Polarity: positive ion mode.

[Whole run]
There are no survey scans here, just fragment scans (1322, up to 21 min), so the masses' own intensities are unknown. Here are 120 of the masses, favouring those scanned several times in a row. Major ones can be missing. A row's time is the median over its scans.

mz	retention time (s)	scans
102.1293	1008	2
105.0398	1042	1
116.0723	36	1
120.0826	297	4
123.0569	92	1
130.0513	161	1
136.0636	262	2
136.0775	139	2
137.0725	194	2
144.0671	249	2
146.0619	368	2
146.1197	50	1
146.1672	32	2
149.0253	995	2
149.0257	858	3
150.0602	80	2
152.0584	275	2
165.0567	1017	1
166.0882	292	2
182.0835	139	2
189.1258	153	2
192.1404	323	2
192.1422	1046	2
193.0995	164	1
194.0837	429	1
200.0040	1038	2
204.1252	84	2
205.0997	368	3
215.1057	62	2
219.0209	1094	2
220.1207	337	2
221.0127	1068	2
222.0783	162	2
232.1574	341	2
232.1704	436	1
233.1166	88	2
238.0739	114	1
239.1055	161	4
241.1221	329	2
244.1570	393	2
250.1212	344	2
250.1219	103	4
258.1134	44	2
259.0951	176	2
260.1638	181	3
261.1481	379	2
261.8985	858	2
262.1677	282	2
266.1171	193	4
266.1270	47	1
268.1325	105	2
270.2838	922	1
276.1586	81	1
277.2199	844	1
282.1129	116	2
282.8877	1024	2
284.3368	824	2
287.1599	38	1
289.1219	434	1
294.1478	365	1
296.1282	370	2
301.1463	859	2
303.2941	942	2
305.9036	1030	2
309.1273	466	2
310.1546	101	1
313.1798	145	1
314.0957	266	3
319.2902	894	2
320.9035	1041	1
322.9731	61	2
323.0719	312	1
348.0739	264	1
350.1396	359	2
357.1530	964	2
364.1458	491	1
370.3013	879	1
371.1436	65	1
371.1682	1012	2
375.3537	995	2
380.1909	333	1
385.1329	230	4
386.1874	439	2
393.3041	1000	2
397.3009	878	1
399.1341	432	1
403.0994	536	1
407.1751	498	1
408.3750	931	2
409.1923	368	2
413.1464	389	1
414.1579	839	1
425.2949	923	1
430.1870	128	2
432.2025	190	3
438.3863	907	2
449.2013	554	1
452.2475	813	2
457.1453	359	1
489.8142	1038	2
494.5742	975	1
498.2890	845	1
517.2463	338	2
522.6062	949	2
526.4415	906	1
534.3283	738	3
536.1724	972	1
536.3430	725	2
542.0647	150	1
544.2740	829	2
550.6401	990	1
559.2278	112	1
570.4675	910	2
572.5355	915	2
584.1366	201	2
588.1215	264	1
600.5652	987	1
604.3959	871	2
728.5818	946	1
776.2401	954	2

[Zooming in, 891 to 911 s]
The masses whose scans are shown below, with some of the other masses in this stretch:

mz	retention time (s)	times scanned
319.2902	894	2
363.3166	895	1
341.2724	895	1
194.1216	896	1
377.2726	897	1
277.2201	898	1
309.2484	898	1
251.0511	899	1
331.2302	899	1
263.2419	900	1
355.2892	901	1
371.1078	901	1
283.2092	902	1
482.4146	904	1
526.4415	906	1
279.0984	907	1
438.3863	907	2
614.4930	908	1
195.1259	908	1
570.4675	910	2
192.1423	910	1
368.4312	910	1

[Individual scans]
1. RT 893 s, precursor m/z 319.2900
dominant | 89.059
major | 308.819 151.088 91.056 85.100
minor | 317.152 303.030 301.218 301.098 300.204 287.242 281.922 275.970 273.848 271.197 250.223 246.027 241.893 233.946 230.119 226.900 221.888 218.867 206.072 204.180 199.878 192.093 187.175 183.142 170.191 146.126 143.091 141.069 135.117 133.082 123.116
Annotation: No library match. No confident formula. Small ions: 170.191 C11H24N+, 89.059 C4H9O2+, 85.100 C6H13+. Often a marker: 89.059 (polyethylene glycol unit); isomers are possible.

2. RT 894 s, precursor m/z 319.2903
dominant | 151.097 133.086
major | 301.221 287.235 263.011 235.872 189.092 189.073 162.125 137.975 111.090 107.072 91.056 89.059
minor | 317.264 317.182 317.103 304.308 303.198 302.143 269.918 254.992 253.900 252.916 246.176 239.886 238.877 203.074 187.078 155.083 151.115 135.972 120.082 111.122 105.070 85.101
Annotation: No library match. No confident formula. Small ions: 89.059 C4H9O2+, 85.101 C6H13+. Often a marker: 89.059 (polyethylene glycol unit); isomers are possible.

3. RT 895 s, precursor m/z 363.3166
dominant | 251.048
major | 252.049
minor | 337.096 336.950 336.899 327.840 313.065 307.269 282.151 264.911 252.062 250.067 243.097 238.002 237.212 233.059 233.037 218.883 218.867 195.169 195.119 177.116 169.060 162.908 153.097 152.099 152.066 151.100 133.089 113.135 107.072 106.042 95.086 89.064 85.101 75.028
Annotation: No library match. No confident formula. Small ions: 95.086 C7H11+, 85.101 C6H13+.

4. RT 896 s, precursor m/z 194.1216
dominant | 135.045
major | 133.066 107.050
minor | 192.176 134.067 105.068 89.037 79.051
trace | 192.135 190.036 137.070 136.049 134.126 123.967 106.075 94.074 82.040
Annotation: Tentative composition C11H16NO2+. A better scan would help confirm this.

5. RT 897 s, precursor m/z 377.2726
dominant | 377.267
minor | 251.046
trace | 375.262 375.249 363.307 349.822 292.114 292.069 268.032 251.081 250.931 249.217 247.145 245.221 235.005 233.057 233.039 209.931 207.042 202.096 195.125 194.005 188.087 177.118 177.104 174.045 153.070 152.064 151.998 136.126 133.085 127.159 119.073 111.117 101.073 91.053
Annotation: Tentative composition C23H37O4+. This spectrum alone may not be enough to confirm it.

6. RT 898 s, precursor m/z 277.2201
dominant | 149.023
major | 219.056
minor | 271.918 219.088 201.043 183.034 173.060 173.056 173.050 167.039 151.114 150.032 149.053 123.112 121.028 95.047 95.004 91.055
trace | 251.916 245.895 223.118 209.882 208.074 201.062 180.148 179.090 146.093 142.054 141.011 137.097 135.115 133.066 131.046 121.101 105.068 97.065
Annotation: Tentative composition C18H29O2+. A better scan would help confirm this. Some main peaks are unassigned, so the spectrum may be mixed.

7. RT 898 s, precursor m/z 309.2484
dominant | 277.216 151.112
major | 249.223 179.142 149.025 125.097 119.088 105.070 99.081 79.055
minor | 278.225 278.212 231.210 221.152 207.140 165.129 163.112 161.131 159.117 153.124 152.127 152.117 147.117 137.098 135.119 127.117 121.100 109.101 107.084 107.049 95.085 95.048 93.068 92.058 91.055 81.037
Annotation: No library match. Ranked ion formulas (unconfirmed): C19H33O3+, score 0.30. Neutral losses: C2H4O2 to 249.223. Small ions: 79.055 C6H7+.

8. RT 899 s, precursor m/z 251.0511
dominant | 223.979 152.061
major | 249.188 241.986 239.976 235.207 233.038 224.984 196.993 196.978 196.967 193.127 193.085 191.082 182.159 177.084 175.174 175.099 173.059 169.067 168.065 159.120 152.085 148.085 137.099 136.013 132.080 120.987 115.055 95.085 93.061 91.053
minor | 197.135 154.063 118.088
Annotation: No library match. No confident formula. Neutral losses: H2O to 233.038.

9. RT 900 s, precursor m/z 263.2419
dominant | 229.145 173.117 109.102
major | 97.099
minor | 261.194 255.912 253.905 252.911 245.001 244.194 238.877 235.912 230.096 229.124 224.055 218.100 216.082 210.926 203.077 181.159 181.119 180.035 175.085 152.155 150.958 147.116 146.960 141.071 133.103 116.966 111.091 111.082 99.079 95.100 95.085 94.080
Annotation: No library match. No confident formula.

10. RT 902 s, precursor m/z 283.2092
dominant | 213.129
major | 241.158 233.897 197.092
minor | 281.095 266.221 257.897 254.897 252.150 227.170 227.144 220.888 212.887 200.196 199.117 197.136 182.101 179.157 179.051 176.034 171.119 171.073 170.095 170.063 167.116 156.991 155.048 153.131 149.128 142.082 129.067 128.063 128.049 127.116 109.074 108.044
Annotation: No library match. Ranked ion formulas (unconfirmed): C20H27O+, score 0.23. Neutral losses: C3H6 to 241.158, C4H8 to 227.144.

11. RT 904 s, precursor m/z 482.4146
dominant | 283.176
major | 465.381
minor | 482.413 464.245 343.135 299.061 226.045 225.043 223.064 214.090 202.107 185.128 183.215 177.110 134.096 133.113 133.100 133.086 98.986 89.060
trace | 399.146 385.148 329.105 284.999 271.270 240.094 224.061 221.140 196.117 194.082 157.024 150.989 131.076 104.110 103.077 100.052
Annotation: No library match. No confident formula. Neutral losses: NH3 to 465.381. Small ions: 89.060 C4H9O2+.

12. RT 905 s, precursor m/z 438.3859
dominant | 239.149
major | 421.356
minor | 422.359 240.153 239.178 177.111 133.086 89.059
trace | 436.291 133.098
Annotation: Fragments: 421.356 C23H49O6+, 239.149 C10H23O6+. Ion C23H52NO6+, likely [M+NH4]+ of C23H48O6; structure open. Likely class: Organooxygen compounds.
Ranked candidates for C23H48O6 [M+NH4]+:
2-[2-[2-[2-(2-tridecoxyethoxy)ethoxy]ethoxy]ethoxy]ethanol, CCCCCCCCCCCCCOCCOCCOCCOCCOCCO, p=16%
CCCCCCCCCCCC(C)OCCOCCOCCOCCOCCO (in silico), p=12%
something else, p=72%

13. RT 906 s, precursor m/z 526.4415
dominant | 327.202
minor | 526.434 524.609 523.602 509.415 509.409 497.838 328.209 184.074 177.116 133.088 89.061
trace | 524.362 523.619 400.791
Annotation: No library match. No confident formula. Neutral losses: NH3 to 509.415, NH3 to 509.409. Small ions: 89.061 C4H9O2+.

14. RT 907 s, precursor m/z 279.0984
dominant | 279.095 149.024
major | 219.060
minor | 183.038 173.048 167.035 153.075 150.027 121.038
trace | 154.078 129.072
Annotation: Tentative composition C18H16OP+. A better scan would help confirm this. Some main peaks are unassigned, so the spectrum may be mixed.

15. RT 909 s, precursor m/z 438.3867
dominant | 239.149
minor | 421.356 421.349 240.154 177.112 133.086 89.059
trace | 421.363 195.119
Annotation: Ion C23H52NO6+, likely [M+NH4]+ of C23H48O6; structure open. Likely class: Organooxygen compounds.
Ranked candidates for C23H48O6 [M+NH4]+:
2-[2-[2-[2-(2-tridecoxyethoxy)ethoxy]ethoxy]ethoxy]ethanol, CCCCCCCCCCCCCOCCOCCOCCOCCOCCO, p=16%
CCCCCCCCCCCC(C)OCCOCCOCCOCCOCCO (in silico), p=12%
something else, p=72%

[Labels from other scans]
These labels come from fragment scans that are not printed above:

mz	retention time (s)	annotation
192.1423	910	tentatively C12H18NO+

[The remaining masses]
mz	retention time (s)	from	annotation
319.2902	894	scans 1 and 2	unknown
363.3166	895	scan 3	unknown
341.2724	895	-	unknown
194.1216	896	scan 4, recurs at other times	tentatively C11H16NO2+ (perhaps background, or a peak's tail)
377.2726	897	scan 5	tentatively C23H37O4+
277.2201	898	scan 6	tentatively C18H29O2+ (the spectrum may be mixed)
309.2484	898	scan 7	unknown
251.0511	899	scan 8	unknown
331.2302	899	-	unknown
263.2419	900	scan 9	unknown
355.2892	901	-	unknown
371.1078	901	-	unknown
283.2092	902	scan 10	unknown
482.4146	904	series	likely a PEG-type polymer or detergent, one of a series with steps of C2H4O
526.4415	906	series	likely a PEG-type polymer or detergent, one of a series with steps of C2H4O
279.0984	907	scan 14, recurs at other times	tentatively C18H16OP+ (the spectrum may be mixed) (perhaps background, or a peak's tail)
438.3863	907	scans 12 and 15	probably C23H48O6 [M+NH4]+, in a PEG-type series, so probably a contaminant
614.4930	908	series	likely a PEG-type polymer or detergent, one of a series with steps of C2H4O
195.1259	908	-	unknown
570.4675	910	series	likely a PEG-type polymer or detergent, one of a series with steps of C2H4O
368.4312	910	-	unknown